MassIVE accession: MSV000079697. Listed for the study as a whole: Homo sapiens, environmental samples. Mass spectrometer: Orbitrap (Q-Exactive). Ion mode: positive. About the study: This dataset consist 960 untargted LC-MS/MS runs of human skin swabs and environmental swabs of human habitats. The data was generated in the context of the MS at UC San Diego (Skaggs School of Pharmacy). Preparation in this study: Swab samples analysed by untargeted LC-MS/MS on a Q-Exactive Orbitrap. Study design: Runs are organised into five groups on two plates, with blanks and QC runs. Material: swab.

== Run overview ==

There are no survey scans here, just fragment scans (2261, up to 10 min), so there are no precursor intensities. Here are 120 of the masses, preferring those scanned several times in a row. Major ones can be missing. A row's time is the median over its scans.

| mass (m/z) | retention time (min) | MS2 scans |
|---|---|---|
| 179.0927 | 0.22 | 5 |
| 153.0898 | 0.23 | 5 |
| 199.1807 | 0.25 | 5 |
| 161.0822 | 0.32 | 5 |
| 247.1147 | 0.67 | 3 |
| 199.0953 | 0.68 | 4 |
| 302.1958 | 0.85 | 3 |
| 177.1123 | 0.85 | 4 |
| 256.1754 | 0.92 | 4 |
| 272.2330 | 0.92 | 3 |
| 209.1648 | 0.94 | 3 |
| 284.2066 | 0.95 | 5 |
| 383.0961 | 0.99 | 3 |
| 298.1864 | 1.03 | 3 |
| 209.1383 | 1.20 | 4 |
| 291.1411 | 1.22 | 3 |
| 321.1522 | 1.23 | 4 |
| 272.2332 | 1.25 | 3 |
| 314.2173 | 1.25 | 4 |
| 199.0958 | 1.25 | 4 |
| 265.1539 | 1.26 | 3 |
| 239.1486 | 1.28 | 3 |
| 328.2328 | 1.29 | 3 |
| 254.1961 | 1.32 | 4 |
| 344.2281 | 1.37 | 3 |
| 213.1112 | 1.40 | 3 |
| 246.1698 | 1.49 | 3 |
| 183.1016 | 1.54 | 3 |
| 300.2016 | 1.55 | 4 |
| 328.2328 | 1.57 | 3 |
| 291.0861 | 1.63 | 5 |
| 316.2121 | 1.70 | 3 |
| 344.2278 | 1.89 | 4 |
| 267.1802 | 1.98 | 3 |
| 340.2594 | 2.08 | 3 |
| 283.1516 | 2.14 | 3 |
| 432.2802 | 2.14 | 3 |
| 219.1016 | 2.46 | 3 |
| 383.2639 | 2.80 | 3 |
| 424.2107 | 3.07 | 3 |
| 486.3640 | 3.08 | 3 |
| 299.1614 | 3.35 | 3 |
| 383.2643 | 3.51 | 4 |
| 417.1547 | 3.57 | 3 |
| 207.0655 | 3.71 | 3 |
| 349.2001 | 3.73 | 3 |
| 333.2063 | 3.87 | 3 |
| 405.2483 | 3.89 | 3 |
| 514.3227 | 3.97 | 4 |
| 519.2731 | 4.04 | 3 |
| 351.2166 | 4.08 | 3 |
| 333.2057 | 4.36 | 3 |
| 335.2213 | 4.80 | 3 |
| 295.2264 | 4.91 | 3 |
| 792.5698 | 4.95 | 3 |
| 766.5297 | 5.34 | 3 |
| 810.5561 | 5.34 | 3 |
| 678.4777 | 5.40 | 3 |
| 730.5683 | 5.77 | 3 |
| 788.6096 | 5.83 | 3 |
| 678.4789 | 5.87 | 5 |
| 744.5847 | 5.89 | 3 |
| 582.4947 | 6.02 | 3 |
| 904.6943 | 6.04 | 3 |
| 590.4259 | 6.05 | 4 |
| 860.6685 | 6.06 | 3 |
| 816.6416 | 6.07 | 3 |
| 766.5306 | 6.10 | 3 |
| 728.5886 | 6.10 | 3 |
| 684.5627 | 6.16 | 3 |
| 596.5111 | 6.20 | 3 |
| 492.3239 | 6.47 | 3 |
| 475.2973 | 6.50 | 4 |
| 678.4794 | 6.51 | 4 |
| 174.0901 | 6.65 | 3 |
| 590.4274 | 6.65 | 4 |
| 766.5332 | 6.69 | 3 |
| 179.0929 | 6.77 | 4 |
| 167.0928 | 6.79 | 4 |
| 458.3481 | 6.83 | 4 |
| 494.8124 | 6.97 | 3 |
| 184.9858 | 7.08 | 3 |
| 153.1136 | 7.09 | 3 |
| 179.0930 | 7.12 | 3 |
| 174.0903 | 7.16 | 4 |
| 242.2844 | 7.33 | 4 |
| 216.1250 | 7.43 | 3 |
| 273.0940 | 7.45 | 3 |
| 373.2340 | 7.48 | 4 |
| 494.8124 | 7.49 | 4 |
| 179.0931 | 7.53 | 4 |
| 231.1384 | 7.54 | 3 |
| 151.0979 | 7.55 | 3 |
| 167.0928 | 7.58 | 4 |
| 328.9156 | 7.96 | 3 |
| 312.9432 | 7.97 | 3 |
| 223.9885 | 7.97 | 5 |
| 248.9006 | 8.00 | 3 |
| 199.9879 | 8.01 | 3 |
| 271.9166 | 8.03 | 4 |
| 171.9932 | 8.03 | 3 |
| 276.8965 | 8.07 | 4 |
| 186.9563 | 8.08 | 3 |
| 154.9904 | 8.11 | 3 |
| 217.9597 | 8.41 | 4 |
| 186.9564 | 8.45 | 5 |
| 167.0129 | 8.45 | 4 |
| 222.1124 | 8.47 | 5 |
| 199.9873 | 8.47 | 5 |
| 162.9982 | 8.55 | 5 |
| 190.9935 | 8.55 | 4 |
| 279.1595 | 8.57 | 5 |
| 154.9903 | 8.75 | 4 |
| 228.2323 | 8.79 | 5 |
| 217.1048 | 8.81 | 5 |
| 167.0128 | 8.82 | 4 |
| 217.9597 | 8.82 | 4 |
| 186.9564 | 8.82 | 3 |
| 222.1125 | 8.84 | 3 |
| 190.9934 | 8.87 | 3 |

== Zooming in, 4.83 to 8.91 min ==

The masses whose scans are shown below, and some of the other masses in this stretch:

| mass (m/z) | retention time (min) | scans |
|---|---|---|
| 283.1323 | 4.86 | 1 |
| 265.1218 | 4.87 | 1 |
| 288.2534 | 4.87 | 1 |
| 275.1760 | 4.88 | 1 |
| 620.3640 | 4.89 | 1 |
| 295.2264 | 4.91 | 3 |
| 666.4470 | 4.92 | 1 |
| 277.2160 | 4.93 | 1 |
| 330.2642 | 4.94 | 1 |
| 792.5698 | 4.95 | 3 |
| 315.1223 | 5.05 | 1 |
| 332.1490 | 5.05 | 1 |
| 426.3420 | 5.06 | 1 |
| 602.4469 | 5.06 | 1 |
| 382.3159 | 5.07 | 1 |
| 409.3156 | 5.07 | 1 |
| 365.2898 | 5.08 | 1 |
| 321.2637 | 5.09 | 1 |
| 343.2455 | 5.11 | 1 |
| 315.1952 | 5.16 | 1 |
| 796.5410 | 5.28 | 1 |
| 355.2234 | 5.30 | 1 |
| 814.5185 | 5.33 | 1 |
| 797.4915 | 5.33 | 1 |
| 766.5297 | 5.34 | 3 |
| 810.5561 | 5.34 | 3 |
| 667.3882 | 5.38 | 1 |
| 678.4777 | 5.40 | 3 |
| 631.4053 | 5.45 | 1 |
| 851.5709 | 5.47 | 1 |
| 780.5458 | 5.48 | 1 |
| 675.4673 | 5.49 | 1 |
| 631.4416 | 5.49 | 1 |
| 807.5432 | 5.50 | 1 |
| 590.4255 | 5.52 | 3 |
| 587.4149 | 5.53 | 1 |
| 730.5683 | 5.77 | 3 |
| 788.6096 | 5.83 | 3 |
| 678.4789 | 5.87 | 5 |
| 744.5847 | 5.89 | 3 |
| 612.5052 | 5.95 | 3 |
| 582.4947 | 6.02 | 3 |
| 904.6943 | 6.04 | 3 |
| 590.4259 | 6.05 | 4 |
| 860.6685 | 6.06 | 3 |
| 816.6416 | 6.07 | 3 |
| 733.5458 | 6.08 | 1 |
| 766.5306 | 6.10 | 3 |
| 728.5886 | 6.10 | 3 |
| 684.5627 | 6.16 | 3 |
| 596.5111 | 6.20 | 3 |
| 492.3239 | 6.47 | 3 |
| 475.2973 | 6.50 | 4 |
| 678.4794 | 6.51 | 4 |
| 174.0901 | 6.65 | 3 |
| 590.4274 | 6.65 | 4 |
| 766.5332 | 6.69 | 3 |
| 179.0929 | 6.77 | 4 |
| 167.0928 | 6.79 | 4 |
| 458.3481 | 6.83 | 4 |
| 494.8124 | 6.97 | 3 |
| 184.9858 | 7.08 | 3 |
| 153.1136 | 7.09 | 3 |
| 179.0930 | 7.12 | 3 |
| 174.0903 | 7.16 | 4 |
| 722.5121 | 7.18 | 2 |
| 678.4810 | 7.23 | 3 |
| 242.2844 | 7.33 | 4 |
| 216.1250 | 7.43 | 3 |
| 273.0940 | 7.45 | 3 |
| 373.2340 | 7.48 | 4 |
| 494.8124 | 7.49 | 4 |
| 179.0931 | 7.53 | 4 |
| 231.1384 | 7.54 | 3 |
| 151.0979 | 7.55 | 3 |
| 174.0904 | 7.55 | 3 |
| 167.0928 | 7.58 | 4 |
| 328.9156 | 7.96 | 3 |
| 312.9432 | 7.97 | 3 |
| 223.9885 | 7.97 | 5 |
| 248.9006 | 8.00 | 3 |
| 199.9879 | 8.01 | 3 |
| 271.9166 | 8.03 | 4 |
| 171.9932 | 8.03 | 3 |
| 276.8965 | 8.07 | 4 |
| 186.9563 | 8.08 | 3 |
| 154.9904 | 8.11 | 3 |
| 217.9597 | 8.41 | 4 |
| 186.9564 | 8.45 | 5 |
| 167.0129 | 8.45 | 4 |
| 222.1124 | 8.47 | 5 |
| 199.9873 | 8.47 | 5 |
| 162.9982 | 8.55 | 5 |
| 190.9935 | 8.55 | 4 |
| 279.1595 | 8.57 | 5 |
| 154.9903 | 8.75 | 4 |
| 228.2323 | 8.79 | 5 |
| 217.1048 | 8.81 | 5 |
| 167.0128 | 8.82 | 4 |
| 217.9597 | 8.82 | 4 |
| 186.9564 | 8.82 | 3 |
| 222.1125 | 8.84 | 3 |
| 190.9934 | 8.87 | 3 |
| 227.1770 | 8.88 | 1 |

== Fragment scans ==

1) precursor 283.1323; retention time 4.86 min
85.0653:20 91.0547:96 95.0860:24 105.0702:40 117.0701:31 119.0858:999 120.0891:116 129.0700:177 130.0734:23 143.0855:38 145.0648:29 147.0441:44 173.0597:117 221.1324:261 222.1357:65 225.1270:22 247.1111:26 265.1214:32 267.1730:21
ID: The ion is C18H19O3+.
Annotated peaks: 221.1324 = C17H17+ (loss of CH2O3); 173.0597 = C11H9O2+; 147.0441 = C9H7O2+; 129.0700 = C10H9+; 119.0858 = C9H11+; 105.0702 = C8H9+; 91.0547 = C7H7+

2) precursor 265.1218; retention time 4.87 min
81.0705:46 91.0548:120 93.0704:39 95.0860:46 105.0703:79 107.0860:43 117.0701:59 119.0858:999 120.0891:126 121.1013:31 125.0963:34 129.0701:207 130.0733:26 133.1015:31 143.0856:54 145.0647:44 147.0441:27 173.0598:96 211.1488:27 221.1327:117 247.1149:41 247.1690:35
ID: Best ion formula, uncertain: C18H17O2+.
Annotated peaks: 221.1327 = C17H17+ (loss of CO2); 173.0598 = C11H9O2+ (loss of C7H8); 145.0647 = C10H9O+; 143.0856 = C11H11+; 129.0701 = C10H9+; 119.0858 = C9H11+; 117.0701 = C9H9+; 107.0860 = C8H11+; 105.0703 = C8H9+; 95.0860 = C7H11+; 91.0548 = C7H7+; 81.0705 = C6H9+

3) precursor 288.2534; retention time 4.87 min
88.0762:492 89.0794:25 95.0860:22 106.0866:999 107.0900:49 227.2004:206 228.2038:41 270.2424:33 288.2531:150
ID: Lauryl diethanolamide, CCCCCCCCCCCC(=O)N(CCO)CCO or a close isomer (C16H33NO3, [M+H]+). Likely class: Fatty Acyls.
Annotated peaks: 288.2531 = C16H34NO3+ precursor; 227.2004 = C14H27O2+ (loss of C2H7NO); 106.0866 = C4H12NO2+; 88.0762 = C4H10NO+
Possible structures for C16H33NO3 [M+H]+ (probability): Lauryl diethanolamide, CCCCCCCCCCCC(=O)N(CCO)CCO: 0.16; something else: 0.84

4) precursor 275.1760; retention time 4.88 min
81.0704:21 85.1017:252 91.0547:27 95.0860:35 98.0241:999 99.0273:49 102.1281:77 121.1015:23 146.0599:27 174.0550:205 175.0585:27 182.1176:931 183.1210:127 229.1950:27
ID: Ion C16H23N2O2+, likely [M+H]+ of C16H22N2O2; structure open. Likely class: Benzene and substituted derivatives.
Annotated peaks: 182.1176 = C10H16NO2+ (loss of C6H7N); 174.0550 = C10H8NO2+; 102.1281 = C6H16N+; 98.0241 = C4H4NO2+; 85.1017 = C6H13+

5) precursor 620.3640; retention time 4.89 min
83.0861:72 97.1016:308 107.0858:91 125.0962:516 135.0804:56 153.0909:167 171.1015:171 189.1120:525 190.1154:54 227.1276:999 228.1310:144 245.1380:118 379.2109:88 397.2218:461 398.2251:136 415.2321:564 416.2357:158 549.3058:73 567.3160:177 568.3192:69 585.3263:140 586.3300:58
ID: Best ion formula, uncertain: C30H54NO12+.
Annotated peaks: 585.3263 = C30H49O11+ (loss of H2O + NH3); 567.3160 = C30H47O10+ (loss of 2 H2O + NH3); 549.3058 = C30H45O9+; 415.2321 = C21H35O8+; 397.2218 = C21H33O7+; 245.1380 = C12H21O5+; 227.1276 = C12H19O4+; 189.1120 = C9H17O4+; 171.1015 = C9H15O3+; 153.0909 = C9H13O2+; 135.0804 = C9H11O+; 125.0962 = C8H13O+; 107.0858 = C8H11+; 97.1016 = C7H13+; 83.0861 = C6H11+

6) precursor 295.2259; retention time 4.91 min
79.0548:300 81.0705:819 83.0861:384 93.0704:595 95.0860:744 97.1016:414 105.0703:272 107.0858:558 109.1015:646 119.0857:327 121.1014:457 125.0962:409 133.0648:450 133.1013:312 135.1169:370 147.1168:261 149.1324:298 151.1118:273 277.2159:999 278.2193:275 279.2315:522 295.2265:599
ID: The ion is C18H31O3+.
Annotated peaks: 295.2265 = C18H31O3+ precursor; 277.2159 = C18H29O2+ (loss of H2O); 151.1118 = C10H15O+; 149.1324 = C11H17+; 147.1168 = C11H15+; 135.1169 = C10H15+; 133.0648 = C9H9O+; 125.0962 = C8H13O+; 121.1014 = C9H13+; 119.0857 = C9H11+; 109.1015 = C8H13+; 107.0858 = C8H11+; 105.0703 = C8H9+; 97.1016 = C7H13+; 95.0860 = C7H11+; 93.0704 = C7H9+; 83.0861 = C6H11+; 81.0705 = C6H9+; 79.0548 = C6H7+

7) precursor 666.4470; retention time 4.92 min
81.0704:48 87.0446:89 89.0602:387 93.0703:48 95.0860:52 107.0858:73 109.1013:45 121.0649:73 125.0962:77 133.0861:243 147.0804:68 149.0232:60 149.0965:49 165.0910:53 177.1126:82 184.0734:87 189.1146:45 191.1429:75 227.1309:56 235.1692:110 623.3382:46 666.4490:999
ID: Low-mass fragments fit 149.0965 C10H13O+, 125.0962 C8H13O+, 121.0649 C8H9O+, 109.1013 C8H13+, 107.0858 C8H11+, 95.0860 C7H11+, 93.0703 C7H9+, 89.0602 C4H9O2+, 87.0446 C4H7O2+, 81.0704 C6H9+. Often a marker: 89.0602 (polyethylene glycol unit); isomers are possible. Formula: undetermined. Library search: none.

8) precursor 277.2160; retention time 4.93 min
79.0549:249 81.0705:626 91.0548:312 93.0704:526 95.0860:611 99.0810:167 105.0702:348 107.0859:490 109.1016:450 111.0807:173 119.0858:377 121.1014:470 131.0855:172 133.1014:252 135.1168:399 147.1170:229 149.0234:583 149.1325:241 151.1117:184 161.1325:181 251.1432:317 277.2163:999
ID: The ion is C18H29O2+.
Annotated peaks: 277.2163 = C18H29O2+ precursor; 161.1325 = C12H17+; 151.1117 = C10H15O+; 149.1325 = C11H17+; 147.1170 = C11H15+; 135.1168 = C10H15+; 131.0855 = C10H11+; 121.1014 = C9H13+; 119.0858 = C9H11+; 111.0807 = C7H11O+; 109.1016 = C8H13+; 107.0859 = C8H11+; 105.0702 = C8H9+; 99.0810 = C6H11O+; 95.0860 = C7H11+; 93.0704 = C7H9+; 91.0548 = C7H7+; 81.0705 = C6H9+; 79.0549 = C6H7+

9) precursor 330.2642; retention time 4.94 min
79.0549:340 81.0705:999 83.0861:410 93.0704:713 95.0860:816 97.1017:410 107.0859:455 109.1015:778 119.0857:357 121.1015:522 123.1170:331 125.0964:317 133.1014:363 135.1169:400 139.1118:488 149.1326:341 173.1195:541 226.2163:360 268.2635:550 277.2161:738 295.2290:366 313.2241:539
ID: The ion is C18H36NO4+.
Annotated peaks: 277.2161 = C18H29O2+ (loss of 2 H2O + NH3); 268.2635 = C17H34NO+ (loss of CH2O3); 226.2163 = C14H28NO+; 173.1195 = C12H15N+•; 149.1326 = C11H17+; 139.1118 = C9H15O+; 135.1169 = C10H15+; 125.0964 = C8H13O+; 123.1170 = C9H15+; 121.1015 = C9H13+; 119.0857 = C9H11+; 109.1015 = C8H13+; 107.0859 = C8H11+; 97.1017 = C7H13+; 95.0860 = C7H11+; 93.0704 = C7H9+; 83.0861 = C6H11+; 81.0705 = C6H9+; 79.0549 = C6H7+

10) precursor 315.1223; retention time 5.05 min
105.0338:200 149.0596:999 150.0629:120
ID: [M+H]+ of C18H18O5; probably Diethylene glycol dibenzoate, O=C(OCCOCCOC(=O)c1ccccc1)c1ccccc1 or a near isomer.
Annotated peaks: 149.0596 = C9H9O2+; 105.0338 = C7H5O+
Possible structures for C18H18O5 [M+H]+ (probability): Diethylene glycol dibenzoate, O=C(OCCOCCOC(=O)c1ccccc1)c1ccccc1: 0.42; something else: 0.58

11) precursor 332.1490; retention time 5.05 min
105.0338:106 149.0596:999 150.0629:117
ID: Comes out with scan 10, and together they fit one molecule, C18H18O5, as [M+H]+ there and [M+NH4]+ here. Diethylene glycol dibenzoate, O=C(OCCOCCOC(=O)c1ccccc1)c1ccccc1; C18H18O5, [M+NH4]+. No standard was run. Likely class: Benzene and substituted derivatives.
Annotated peaks: 149.0596 = C9H9O2+ (piece *CCOC(=O)c1ccccc1); 105.0338 = C7H5O+ benzoyl
Possible structures for C18H18O5 [M+NH4]+ (probability): Diethylene glycol dibenzoate, O=C(OCCOCCOC(=O)c1ccccc1)c1ccccc1: 0.97; something else: 0.03

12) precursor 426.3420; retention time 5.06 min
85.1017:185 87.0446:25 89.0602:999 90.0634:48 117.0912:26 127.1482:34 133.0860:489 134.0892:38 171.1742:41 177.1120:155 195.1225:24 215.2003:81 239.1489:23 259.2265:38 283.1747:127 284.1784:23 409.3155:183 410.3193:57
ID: Tentatively CCCCCCCCCOCCOCCOCCOCCOCCOCCO (C21H44O7, [M+NH4]+). Likely class: Organooxygen compounds.
Annotated peaks: 409.3155 = C21H45O7+ (loss of NH3); 283.1747 = C12H27O7+; 215.2003 = C13H27O2+; 177.1120 = C8H17O4+; 171.1742 = C11H23O+; 89.0602 = C4H9O2+; 85.1017 = C6H13+
Possible structures for C21H44O7 [M+NH4]+ (probability): CCCCCCCCCOCCOCCOCCOCCOCCOCCO: 0.66; something else: 0.34

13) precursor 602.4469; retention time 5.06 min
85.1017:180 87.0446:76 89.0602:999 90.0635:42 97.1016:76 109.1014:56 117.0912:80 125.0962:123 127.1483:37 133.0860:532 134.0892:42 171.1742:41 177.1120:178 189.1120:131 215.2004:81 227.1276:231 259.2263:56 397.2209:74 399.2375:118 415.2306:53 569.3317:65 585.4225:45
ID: Ion C29H64NO11+, likely [M+NH4]+ of C29H60O11; structure open. Likely class: Organooxygen compounds.
Annotated peaks: 585.4225 = C29H61O11+ (loss of NH3); 259.2263 = C15H31O3+; 227.1276 = C12H19O4+; 215.2004 = C13H27O2+; 189.1120 = C9H17O4+; 177.1120 = C8H17O4+; 171.1742 = C11H23O+; 125.0962 = C8H13O+; 117.0912 = C6H13O2+; 109.1014 = C8H13+; 97.1016 = C7H13+; 89.0602 = C4H9O2+; 87.0446 = C4H7O2+; 85.1017 = C6H13+
Possible structures for C29H60O11 [M+NH4]+ (probability): CCCCCCCCCOCCOCCOCCOCCOCCOCCOCCOCCOCCOCCO: 0.49; something else: 0.51

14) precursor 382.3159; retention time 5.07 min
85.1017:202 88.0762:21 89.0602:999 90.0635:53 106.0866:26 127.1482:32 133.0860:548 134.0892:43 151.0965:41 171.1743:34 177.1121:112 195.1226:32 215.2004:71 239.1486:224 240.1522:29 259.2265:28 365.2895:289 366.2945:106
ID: Ion C19H44NO6+, likely [M+NH4]+ of C19H40O6; structure open. Likely class: Organooxygen compounds.
Annotated peaks: 365.2895 = C19H41O6+ (loss of NH3); 239.1486 = C10H23O6+; 177.1121 = C8H17O4+; 151.0965 = C6H15O4+; 89.0602 = C4H9O2+; 85.1017 = C6H13+

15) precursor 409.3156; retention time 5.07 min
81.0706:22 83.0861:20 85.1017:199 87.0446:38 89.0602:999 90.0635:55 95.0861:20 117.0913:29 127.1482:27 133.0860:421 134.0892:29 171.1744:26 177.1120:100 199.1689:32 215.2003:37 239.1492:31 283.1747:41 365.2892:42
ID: Elutes with scan 12, and together they fit one molecule, C21H44O7, as [M+NH4]+ there and [M+H]+ here. That would make the ion C21H45O7+.
Annotated peaks: 365.2892 = C19H41O6+ (loss of C2H4O); 283.1747 = C12H27O7+; 177.1120 = C8H17O4+; 89.0602 = C4H9O2+; 85.1017 = C6H13+
Possible structures for C21H44O7 [M+H]+ (probability): CCCCCCCCCOCCOCCOCCOCCOCCOCCO: 0.49; something else: 0.51

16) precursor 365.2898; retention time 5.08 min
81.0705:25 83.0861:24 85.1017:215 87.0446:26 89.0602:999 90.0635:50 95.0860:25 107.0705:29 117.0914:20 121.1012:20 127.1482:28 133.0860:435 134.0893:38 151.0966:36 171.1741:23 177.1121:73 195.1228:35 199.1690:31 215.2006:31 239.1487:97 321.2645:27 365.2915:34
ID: Comes out with scan 14, and the two masses fit one molecule, C19H40O6, as [M+NH4]+ there and [M+H]+ here. That would make the ion C19H41O6+.
Annotated peaks: 365.2915 = C19H41O6+ precursor; 239.1487 = C10H23O6+; 177.1121 = C8H17O4+; 89.0602 = C4H9O2+; 85.1017 = C6H13+
Possible structures for C19H40O6 [M+H]+ (probability): 3,6,9,12,15-Pentaoxatetracosan-1-ol, CCCCCCCCCOCCOCCOCCOCCOCCO: 0.44; CCCCCC(C)CCOCCOCCOCCOCCOCCO: 0.06; CCCCCCC(C)COCCOCCOCCOCCOCCO: 0.04; CC(C)CCCCCCOCCOCCOCCOCCOCCO: 0.04; CCC(C)CCCCCOCCOCCOCCOCCOCCO: 0.03; something else: 0.39

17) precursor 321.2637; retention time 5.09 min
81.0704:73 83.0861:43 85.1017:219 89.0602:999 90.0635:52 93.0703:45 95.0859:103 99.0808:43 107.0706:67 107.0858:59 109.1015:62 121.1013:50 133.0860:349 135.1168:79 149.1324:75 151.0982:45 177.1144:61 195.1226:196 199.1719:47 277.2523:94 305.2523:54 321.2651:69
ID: Ion C17H37O5+, likely [M+H]+ of C17H36O5; structure open.
Annotated peaks: 321.2651 = C17H37O5+ precursor; 195.1226 = C8H19O5+; 149.1324 = C11H17+; 135.1168 = C10H15+; 121.1013 = C9H13+; 109.1015 = C8H13+; 107.0858 = C8H11+; 107.0706 = C4H11O3+; 99.0808 = C6H11O+; 95.0859 = C7H11+; 93.0703 = C7H9+; 85.1017 = C6H13+; 83.0861 = C6H11+; 81.0704 = C6H9+
Possible structures for C17H36O5 [M+H]+ (probability): 2-[2-[2-(2-nonoxyethoxy)ethoxy]ethoxy]ethanol, CCCCCCCCCOCCOCCOCCOCCO: 0.49; 2-[2-[2-[2-(7-methyloctoxy)ethoxy]ethoxy]ethoxy]ethanol, CC(C)CCCCCCOCCOCCOCCOCCO: 0.04; 2-[2-[2-[2-(2-methyloctoxy)ethoxy]ethoxy]ethoxy]ethanol, CCCCCCC(C)COCCOCCOCCOCCO: 0.04; 2-[2-[2-[2-(3-methyloctoxy)ethoxy]ethoxy]ethoxy]ethanol, CCCCCC(C)CCOCCOCCOCCOCCO: 0.04; 2-[2-[2-[2-(6-methyloctoxy)ethoxy]ethoxy]ethoxy]ethanol, CCC(C)CCCCCOCCOCCOCCOCCO: 0.03; something else: 0.36

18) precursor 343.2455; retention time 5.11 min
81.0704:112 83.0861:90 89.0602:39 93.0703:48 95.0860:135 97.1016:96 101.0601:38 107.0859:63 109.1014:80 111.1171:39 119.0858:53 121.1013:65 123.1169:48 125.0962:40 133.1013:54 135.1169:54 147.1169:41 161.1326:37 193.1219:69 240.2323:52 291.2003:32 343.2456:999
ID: Elutes with scan 17, and together they fit one molecule, C17H36O5, as [M+H]+ there and [M+Na]+ here. That would make the ion C17H36NaO5+.
Annotated peaks: 343.2456 = C17H36NaO5+ precursor; 161.1326 = C12H17+; 147.1169 = C11H15+; 135.1169 = C10H15+; 125.0962 = C8H13O+; 123.1169 = C9H15+; 121.1013 = C9H13+; 119.0858 = C9H11+; 111.1171 = C8H15+; 109.1014 = C8H13+; 107.0859 = C8H11+; 101.0601 = C5H9O2+; 97.1016 = C7H13+; 95.0860 = C7H11+; 93.0703 = C7H9+; 83.0861 = C6H11+; 81.0704 = C6H9+

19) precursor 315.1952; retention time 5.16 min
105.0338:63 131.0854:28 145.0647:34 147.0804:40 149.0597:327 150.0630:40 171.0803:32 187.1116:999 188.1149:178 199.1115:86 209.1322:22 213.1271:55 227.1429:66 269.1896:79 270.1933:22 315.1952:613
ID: [M+H]+, C20H26O3, CC(C)c1ccc2c(c1)C(=O)CC1C(C)(C(=O)O)CCCC21C, 1,4a-dimethyl-9-oxo-7-propan-2-yl-3,4,10,10a-tetrahydro-2H-phenanthrene-1-carboxylic acid [level 2] No standard was run, so an isomer is possible.
Annotated peaks: 315.1952 = C20H27O3+ precursor; 269.1896 = C19H25O+ (loss of CH2O2); 227.1429 = C16H19O+ (loss of C4H8O2); 213.1271 = C15H17O+; 209.1322 = C16H17+; 199.1115 = C14H15O+; 187.1116 = C13H15O+; 171.0803 = C12H11O+; 147.0804 = C10H11O+; 145.0647 = C10H9O+; 131.0854 = C10H11+

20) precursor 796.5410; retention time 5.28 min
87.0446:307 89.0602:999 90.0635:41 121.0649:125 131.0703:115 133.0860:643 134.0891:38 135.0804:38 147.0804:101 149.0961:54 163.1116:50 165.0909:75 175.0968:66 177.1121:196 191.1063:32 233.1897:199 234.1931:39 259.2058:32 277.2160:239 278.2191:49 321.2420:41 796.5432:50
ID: Ion C40H78NO14+, likely [M+NH4]+ of C40H74O14; structure open. Likely class: Benzene and substituted derivatives.
Annotated peaks: 796.5432 = C40H78NO14+ precursor; 321.2420 = C20H33O3+; 277.2160 = C18H29O2+; 233.1897 = C16H25O+; 177.1121 = C8H17O4+; 175.0968 = C8H15O4+; 165.0909 = C10H13O2+; 163.1116 = C11H15O+; 149.0961 = C10H13O+; 147.0804 = C10H11O+; 131.0703 = C6H11O3+; 121.0649 = C8H9O+; 89.0602 = C4H9O2+; 87.0446 = C4H7O2+
Possible structures for C40H74O14 [M+NH4]+ (probability): Triton X-100.13, CC(C)(C)CC(C)(C)c1ccc(OCCOCCOCCOCCOCCOCCOCCOCCOCCOCCOCCOCCOCCO)cc1: 0.48; CCCCCCCCc1ccc(OCCOCCOCCOCCOCCOCCOCCOCCOCCOCCOCCOCCOCCO)cc1: 0.15; something else: 0.37

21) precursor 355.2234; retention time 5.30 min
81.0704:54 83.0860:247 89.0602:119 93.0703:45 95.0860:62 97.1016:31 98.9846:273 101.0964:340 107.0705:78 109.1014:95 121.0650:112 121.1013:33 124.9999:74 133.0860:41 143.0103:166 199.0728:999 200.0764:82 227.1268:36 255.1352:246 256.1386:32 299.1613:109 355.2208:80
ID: Ion C16H36O6P+, likely [M+H]+ of C16H35O6P; structure open.
Annotated peaks: 355.2208 = C16H36O6P+ precursor; 299.1613 = C12H28O6P+ (loss of C4H8); 255.1352 = C10H24O5P+; 199.0728 = C6H16O5P+; 143.0103 = C2H8O5P+; 124.9999 = C2H6O4P+; 121.0650 = C8H9O+; 109.1014 = C8H13+; 107.0705 = C4H11O3+; 101.0964 = C6H13O+; 98.9846 = H4O4P+; 95.0860 = C7H11+; 93.0703 = C7H9+; 89.0602 = C4H9O2+; 83.0860 = C6H11+; 81.0704 = C6H9+
Possible structures for C16H35O6P [M+H]+ (probability): CCCCOCCOP(=O)(OCCCC)OCCOCCCC (in silico): 0.22; something else: 0.78

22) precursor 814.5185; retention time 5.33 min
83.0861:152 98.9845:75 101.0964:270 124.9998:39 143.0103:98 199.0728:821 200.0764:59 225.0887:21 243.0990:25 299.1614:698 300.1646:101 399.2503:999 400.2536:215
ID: [2M+NH4]+ of C18H39O7P, probably Tri(butoxyethyl)phosphate, CCCCOCCOP(=O)(OCCOCCCC)OCCOCCCC. Likely class: Organic phosphoric acids and derivatives. Another ion of the same compound would help confirm this.
Annotated peaks: 399.2503 = C18H40O7P+; 299.1614 = C12H28O6P+ (piece *OP(=O)(OCCOCCCC)OCCOCCCC); 199.0728 = C6H16O5P+; 143.0103 = C2H8O5P+; 101.0964 = C6H13O+ (piece *CCOCCCC); 98.9845 = H4O4P+; 83.0861 = C6H11+

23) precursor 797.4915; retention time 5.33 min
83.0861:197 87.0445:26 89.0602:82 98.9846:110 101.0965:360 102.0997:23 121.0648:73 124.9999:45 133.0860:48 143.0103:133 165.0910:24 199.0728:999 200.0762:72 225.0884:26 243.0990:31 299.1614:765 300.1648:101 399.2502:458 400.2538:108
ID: Appears at about the same time as scan 22, and the two masses fit one molecule, C18H39O7P, as [2M+NH4]+ there and [2M+H]+ here. So this ion is probably C36H79O14P2+.
Annotated peaks: 399.2502 = C18H40O7P+; 299.1614 = C12H28O6P+; 199.0728 = C6H16O5P+; 143.0103 = C2H8O5P+; 124.9999 = C2H6O4P+; 121.0648 = C8H9O+; 101.0965 = C6H13O+; 98.9846 = H4O4P+; 89.0602 = C4H9O2+; 83.0861 = C6H11+

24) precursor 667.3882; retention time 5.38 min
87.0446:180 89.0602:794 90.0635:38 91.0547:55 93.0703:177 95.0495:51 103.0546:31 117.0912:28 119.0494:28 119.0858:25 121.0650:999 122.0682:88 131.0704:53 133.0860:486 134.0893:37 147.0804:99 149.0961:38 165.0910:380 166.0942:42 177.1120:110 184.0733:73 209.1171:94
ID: Low-mass fragments fit 131.0704 C6H11O3+, 121.0650 C8H9O+, 95.0495 C6H7O+, 93.0703 C7H9+, 91.0547 C7H7+, 89.0602 C4H9O2+, 87.0446 C4H7O2+. Often a marker: 89.0602 (polyethylene glycol unit); isomers are possible. Formula candidates: C32H59O14+ 0.34. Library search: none.

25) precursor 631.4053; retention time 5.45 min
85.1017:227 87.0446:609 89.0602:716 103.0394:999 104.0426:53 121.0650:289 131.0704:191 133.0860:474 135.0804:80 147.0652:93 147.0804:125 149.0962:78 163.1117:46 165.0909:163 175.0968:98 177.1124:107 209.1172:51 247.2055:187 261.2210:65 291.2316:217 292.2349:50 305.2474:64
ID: Ion C33H59O11+, likely [M+H]+ of C33H58O11; structure open.
Annotated peaks: 305.2474 = C20H33O2+; 291.2316 = C19H31O2+; 261.2210 = C18H29O+; 247.2055 = C17H27O+; 209.1172 = C12H17O3+; 177.1124 = C8H17O4+; 175.0968 = C8H15O4+; 165.0909 = C10H13O2+; 163.1117 = C11H15O+; 149.0962 = C10H13O+; 147.0804 = C10H11O+; 147.0652 = C6H11O4+; 135.0804 = C9H11O+; 131.0704 = C6H11O3+; 121.0650 = C8H9O+; 103.0394 = C4H7O3+; 89.0602 = C4H9O2+; 87.0446 = C4H7O2+; 85.1017 = C6H13+
Possible structures for C33H58O11 [M+H]+ (probability): CCCCCCCCCc1ccc(OCCOCCOCCOCCOCCOCCOCCOCCOCC(=O)O)cc1 (in silico): 0.20; something else: 0.80

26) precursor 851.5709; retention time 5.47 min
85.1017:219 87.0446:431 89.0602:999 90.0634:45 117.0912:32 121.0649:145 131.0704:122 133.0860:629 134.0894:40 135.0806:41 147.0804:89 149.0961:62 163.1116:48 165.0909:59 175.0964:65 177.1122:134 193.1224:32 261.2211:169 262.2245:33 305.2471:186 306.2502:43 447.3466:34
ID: Low-mass fragments fit 149.0961 C10H13O+, 131.0704 C6H11O3+, 121.0649 C8H9O+, 89.0602 C4H9O2+, 87.0446 C4H7O2+, 85.1017 C6H13+. Often a marker: 89.0602 (polyethylene glycol unit); isomers are possible. Formula: undetermined. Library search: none.

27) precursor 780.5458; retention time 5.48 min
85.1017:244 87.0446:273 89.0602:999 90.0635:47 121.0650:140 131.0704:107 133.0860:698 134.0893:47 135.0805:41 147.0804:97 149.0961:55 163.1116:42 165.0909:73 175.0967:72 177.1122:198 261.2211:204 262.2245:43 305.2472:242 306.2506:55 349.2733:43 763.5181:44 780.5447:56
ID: Ion C40H78NO13+, likely [M+NH4]+ of C40H74O13; structure open.
Annotated peaks: 780.5447 = C40H78NO13+ precursor; 763.5181 = C40H75O13+ (loss of NH3); 349.2733 = C22H37O3+; 305.2472 = C20H33O2+; 261.2211 = C18H29O+; 177.1122 = C8H17O4+; 175.0967 = C8H15O4+; 165.0909 = C10H13O2+; 163.1116 = C11H15O+; 149.0961 = C10H13O+; 147.0804 = C10H11O+; 135.0805 = C9H11O+; 131.0704 = C6H11O3+; 121.0650 = C8H9O+; 89.0602 = C4H9O2+; 87.0446 = C4H7O2+; 85.1017 = C6H13+
Possible structures for C40H74O13 [M+NH4]+ (probability): CCCCCCCCCCc1ccc(OCCOCCOCCOCCOCCOCCOCCOCCOCCOCCOCCOCCO)cc1 (in silico): 0.13; something else: 0.87

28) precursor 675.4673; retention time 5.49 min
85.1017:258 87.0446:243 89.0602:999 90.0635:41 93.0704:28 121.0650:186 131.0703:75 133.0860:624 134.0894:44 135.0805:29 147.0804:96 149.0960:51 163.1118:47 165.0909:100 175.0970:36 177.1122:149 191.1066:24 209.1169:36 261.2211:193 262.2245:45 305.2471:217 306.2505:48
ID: The ion is C36H67O11+.
Annotated peaks: 305.2471 = C20H33O2+; 261.2211 = C18H29O+; 177.1122 = C8H17O4+; 165.0909 = C10H13O2+; 163.1118 = C11H15O+; 149.0960 = C10H13O+; 147.0804 = C10H11O+; 131.0703 = C6H11O3+; 121.0650 = C8H9O+; 89.0602 = C4H9O2+; 87.0446 = C4H7O2+; 85.1017 = C6H13+

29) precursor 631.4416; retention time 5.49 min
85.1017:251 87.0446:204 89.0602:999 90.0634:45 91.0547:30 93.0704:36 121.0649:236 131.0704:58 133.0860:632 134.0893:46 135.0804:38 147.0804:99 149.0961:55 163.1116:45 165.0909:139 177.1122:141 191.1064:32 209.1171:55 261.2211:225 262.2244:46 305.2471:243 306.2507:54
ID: The ion is C34H63O10+.
Annotated peaks: 305.2471 = C20H33O2+; 261.2211 = C18H29O+; 209.1171 = C12H17O3+; 165.0909 = C10H13O2+; 163.1116 = C11H15O+; 149.0961 = C10H13O+; 147.0804 = C10H11O+; 131.0704 = C6H11O3+; 121.0649 = C8H9O+; 87.0446 = C4H7O2+; 85.1017 = C6H13+

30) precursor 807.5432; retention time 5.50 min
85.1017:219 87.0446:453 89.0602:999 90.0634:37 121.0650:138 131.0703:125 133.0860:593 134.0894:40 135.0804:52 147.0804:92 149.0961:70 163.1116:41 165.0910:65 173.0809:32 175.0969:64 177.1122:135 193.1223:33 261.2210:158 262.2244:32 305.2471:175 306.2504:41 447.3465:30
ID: Best ion formula, uncertain: C42H79O14+. Another ion of the same compound would help confirm this.
Annotated peaks: 305.2471 = C20H33O2+; 261.2210 = C18H29O+; 177.1122 = C8H17O4+; 175.0969 = C8H15O4+; 165.0910 = C10H13O2+; 163.1116 = C11H15O+; 149.0961 = C10H13O+; 147.0804 = C10H11O+; 135.0804 = C9H11O+; 131.0703 = C6H11O3+; 121.0650 = C8H9O+; 89.0602 = C4H9O2+; 87.0446 = C4H7O2+; 85.1017 = C6H13+

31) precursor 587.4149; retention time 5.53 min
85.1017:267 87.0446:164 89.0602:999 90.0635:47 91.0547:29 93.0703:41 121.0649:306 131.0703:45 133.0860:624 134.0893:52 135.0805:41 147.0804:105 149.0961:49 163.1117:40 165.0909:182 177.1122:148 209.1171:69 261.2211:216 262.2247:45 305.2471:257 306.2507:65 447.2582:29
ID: The ion is C32H59O9+.
Annotated peaks: 305.2471 = C20H33O2+; 261.2211 = C18H29O+; 209.1171 = C12H17O3+; 165.0909 = C10H13O2+; 163.1117 = C11H15O+; 149.0961 = C10H13O+; 147.0804 = C10H11O+; 135.0805 = C9H11O+; 131.0703 = C6H11O3+; 121.0649 = C8H9O+; 93.0703 = C7H9+; 87.0446 = C4H7O2+; 85.1017 = C6H13+

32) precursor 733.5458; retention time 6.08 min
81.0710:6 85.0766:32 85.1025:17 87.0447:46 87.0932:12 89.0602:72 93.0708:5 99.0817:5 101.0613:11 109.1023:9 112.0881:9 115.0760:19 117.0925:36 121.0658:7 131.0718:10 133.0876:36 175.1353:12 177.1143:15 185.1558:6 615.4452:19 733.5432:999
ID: Ion C38H78NaO11+, likely [M+Na]+ of C38H78O11; structure open. Likely class: Organooxygen compounds. Another ion of the same compound would help confirm this.
Annotated peaks: 733.5432 = C38H78NaO11+ precursor; 615.4452 = C32H64NaO9+; 121.0658 = C8H9O+; 115.0760 = C6H11O2+; 109.1023 = C8H13+; 93.0708 = C7H9+; 87.0447 = C4H7O2+

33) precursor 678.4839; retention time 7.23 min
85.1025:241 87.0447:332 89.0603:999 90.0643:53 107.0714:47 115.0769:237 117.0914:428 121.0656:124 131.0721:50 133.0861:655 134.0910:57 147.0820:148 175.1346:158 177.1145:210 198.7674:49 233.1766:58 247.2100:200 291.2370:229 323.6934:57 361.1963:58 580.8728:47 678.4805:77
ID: Low-mass fragments fit 121.0656 C8H9O+, 117.0914 C6H13O2+, 89.0603 C4H9O2+, 87.0447 C4H7O2+. Often a marker: 89.0603 (polyethylene glycol unit); isomers are possible. Formula: undetermined. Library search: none.

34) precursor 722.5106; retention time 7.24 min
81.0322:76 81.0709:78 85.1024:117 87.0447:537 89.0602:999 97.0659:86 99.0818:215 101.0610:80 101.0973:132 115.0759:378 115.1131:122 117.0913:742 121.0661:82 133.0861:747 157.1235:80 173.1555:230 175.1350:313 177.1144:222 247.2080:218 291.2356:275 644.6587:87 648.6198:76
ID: Low-mass fragments fit 117.0913 C6H13O2+, 115.0759 C6H11O2+, 89.0602 C4H9O2+, 87.0447 C4H7O2+. Often a marker: 89.0602 (polyethylene glycol unit); isomers are possible. Formula: undetermined. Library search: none.

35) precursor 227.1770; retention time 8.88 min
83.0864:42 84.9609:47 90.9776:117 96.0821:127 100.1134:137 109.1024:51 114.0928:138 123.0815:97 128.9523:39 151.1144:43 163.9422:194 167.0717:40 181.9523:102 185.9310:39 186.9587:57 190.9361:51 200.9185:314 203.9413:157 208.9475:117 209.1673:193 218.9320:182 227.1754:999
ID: Mass differences fit H2O to 209.1673. Formula: undetermined. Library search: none.

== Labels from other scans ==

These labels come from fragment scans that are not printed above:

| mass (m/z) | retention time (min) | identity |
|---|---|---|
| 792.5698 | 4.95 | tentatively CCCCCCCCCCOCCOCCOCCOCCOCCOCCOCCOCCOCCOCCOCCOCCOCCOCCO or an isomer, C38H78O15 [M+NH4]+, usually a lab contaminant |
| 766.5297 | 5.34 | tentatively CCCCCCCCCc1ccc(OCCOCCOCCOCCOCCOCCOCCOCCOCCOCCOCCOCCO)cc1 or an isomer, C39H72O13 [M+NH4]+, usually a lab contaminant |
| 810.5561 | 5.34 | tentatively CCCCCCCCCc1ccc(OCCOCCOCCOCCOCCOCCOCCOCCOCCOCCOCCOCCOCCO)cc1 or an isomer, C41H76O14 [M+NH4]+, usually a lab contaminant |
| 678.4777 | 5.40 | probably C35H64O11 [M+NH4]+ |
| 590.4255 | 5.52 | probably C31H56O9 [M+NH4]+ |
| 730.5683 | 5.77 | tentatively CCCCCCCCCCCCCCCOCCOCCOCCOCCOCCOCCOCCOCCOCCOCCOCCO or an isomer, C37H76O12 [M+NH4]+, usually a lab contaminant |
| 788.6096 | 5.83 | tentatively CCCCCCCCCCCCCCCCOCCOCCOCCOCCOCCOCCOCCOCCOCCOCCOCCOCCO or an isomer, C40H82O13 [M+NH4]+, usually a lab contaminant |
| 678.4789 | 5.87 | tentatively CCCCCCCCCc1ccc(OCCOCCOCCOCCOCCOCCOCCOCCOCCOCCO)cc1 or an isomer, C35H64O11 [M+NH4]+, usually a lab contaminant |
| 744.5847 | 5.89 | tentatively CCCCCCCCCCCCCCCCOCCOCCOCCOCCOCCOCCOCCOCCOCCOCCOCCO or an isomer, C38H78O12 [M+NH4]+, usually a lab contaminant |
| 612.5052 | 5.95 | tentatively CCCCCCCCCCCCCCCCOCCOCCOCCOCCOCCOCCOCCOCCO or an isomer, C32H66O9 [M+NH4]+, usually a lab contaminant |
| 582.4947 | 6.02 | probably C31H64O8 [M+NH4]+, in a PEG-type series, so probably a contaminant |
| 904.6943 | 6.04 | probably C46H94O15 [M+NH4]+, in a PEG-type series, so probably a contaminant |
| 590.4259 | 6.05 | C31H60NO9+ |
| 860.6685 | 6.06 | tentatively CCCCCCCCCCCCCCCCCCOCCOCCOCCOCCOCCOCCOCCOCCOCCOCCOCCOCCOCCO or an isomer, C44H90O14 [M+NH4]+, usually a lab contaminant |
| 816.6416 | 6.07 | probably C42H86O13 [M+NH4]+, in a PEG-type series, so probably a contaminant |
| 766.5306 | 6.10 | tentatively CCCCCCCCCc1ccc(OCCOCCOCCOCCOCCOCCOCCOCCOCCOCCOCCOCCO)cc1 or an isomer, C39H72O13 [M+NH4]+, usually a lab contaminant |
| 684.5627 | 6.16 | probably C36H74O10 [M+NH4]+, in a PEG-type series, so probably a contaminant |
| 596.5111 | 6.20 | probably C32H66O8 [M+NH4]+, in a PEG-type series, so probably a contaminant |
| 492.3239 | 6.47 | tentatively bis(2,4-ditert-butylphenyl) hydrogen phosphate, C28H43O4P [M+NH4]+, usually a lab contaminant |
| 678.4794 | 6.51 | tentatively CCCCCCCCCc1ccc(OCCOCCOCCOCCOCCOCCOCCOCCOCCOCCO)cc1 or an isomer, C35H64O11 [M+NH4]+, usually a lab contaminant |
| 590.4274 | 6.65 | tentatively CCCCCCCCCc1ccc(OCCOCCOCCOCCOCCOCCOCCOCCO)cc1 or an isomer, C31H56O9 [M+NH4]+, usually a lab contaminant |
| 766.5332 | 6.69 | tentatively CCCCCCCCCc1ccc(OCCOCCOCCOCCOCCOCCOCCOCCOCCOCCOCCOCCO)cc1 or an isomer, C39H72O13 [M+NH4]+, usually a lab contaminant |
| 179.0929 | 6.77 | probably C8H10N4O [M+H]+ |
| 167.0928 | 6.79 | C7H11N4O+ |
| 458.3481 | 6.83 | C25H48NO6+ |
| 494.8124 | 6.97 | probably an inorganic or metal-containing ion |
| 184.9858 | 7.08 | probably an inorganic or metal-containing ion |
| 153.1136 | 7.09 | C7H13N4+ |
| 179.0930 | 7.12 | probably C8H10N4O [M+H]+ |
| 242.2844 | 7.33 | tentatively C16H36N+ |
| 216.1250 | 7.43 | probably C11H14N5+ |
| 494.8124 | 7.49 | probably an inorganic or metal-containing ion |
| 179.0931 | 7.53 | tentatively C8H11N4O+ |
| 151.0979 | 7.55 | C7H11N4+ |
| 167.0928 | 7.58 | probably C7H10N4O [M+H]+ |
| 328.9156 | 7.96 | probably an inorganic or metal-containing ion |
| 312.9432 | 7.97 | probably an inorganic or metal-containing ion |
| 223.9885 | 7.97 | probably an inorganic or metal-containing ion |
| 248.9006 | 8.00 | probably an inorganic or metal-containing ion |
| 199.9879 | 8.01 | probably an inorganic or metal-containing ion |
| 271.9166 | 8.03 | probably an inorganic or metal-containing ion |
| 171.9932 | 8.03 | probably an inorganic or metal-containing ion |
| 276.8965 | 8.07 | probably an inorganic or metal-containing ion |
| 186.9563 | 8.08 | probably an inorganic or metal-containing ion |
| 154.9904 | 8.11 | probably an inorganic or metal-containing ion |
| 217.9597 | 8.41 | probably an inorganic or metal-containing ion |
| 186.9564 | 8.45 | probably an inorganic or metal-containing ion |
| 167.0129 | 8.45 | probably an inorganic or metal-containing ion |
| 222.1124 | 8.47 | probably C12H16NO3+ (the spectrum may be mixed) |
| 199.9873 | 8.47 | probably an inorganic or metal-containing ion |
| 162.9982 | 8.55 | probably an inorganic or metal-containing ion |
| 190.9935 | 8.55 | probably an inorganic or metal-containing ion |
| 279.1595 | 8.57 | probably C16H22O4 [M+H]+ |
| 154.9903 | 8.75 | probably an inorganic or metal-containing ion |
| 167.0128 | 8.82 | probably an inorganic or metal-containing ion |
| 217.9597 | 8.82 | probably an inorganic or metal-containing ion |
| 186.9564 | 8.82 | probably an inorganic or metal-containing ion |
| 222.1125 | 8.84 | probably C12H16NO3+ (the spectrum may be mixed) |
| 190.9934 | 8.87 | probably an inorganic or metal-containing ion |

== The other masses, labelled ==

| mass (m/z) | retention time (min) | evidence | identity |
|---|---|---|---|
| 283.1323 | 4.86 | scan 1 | C18H19O3+ |
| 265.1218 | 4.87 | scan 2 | tentatively C18H17O2+ |
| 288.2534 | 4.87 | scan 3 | Lauryl diethanolamide or an isomer, C16H33NO3 [M+H]+, usually a lab contaminant |
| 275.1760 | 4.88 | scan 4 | probably C16H22N2O2 [M+H]+ |
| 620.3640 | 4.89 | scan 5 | tentatively C30H54NO12+ |
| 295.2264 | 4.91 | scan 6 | C18H31O3+ |
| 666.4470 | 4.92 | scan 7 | unlabelled |
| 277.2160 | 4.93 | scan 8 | C18H29O2+ |
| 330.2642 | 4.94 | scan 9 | C18H36NO4+ |
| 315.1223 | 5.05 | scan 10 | likely Diethylene glycol dibenzoate or an isomer, C18H18O5 [M+H]+, usually a lab contaminant |
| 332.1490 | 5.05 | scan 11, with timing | probably [M+NH4]+ of the molecule that gives 315.1223 (likely Diethylene glycol dibenzoate or an isomer), usually a lab contaminant |
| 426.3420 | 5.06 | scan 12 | tentatively CCCCCCCCCOCCOCCOCCOCCOCCOCCO, C21H44O7 [M+NH4]+, usually a lab contaminant |
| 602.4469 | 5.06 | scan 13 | probably C29H60O11 [M+NH4]+, in a PEG-type series, so probably a contaminant |
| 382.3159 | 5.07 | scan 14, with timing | probably [M+NH4]+ of the molecule that gives 365.2898 (C19H40O6) |
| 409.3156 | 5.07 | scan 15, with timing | probably [M+H]+ of the molecule that gives 426.3420 (tentatively CCCCCCCCCOCCOCCOCCOCCOCCOCCO), usually a lab contaminant |
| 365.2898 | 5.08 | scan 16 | probably C19H40O6 [M+H]+ |
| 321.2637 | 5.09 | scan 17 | probably C17H36O5 [M+H]+ |
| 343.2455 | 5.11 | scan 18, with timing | probably [M+Na]+ of the molecule that gives 321.2637 (C17H36O5) |
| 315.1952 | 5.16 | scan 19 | putatively 1,4a-dimethyl-9-oxo-7-propan-2-yl-3,4,10,10a-tetrahydro-2H-phenanthrene-1-carboxylic acid, C20H26O3 [M+H]+ |
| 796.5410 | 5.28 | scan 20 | probably C40H74O14 [M+NH4]+, in a PEG-type series, so probably a contaminant |
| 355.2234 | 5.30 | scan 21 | probably C16H35O6P [M+H]+ |
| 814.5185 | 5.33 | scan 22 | likely Tri(butoxyethyl)phosphate, C18H39O7P [2M+NH4]+, usually a lab contaminant |
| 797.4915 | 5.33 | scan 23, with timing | probably [2M+H]+ of the molecule that gives 814.5185 (likely Tri(butoxyethyl)phosphate), usually a lab contaminant |
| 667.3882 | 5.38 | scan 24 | unlabelled |
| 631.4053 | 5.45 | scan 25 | probably C33H58O11 [M+H]+ |
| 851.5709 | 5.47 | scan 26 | unlabelled |
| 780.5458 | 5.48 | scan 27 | probably C40H74O13 [M+NH4]+, in a PEG-type series, so probably a contaminant |
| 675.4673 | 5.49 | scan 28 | C36H67O11+, in a PEG-type series, so probably a contaminant |
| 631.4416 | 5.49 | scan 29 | C34H63O10+, in a PEG-type series, so probably a contaminant |
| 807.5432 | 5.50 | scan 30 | tentatively C42H79O14+ |
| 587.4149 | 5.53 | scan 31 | C32H59O9+, in a PEG-type series, so probably a contaminant |
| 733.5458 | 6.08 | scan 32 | probably C38H78O11 [M+Na]+ |
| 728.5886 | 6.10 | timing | probably [M+NH4]+ of the molecule that gives 733.5458 (C38H78O11) |
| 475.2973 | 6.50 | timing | probably [M+H]+ of the molecule that gives 492.3239 (C28H43O4P), usually a lab contaminant |
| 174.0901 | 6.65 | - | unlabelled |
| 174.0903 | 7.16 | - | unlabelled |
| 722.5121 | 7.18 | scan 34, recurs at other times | unlabelled (perhaps background, or a peak's tail) |
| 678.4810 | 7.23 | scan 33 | unlabelled |
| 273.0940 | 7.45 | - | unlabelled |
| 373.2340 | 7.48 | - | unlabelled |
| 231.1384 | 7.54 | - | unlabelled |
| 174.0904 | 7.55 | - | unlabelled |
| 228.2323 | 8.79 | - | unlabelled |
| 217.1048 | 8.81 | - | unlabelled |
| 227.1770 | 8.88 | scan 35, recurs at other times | unlabelled (perhaps background, or a peak's tail) |

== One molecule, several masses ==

- At 5.05 min, 2 masses probably come from one molecule, likely Diethylene glycol dibenzoate or an isomer (C18H18O5), usually a lab contaminant: 315.1223 [M+H]+ and 332.1490 [M+NH4]+.
- At 5.06 min, 2 masses probably come from one molecule, tentatively CCCCCCCCCOCCOCCOCCOCCOCCOCCO (C21H44O7), usually a lab contaminant: 426.3420 [M+NH4]+ and 409.3156 [M+H]+.
- At 5.08 min, 2 masses probably come from one molecule, C19H40O6: 365.2898 [M+H]+ and 382.3159 [M+NH4]+.
- At 5.09 min, 2 masses probably come from one molecule, C17H36O5: 321.2637 [M+H]+ and 343.2455 [M+Na]+.
- At 5.33 min, 2 masses probably come from one molecule, likely Tri(butoxyethyl)phosphate (C18H39O7P), usually a lab contaminant: 814.5185 [2M+NH4]+ and 797.4915 [2M+H]+.
- At 6.08 min, 2 masses probably come from one molecule, C38H78O11: 733.5458 [M+Na]+ and 728.5886 [M+NH4]+.
- At 6.47 min, 2 masses probably come from one molecule, tentatively bis(2,4-ditert-butylphenyl) hydrogen phosphate (C28H43O4P), usually a lab contaminant: 492.3239 [M+NH4]+ and 475.2973 [M+H]+.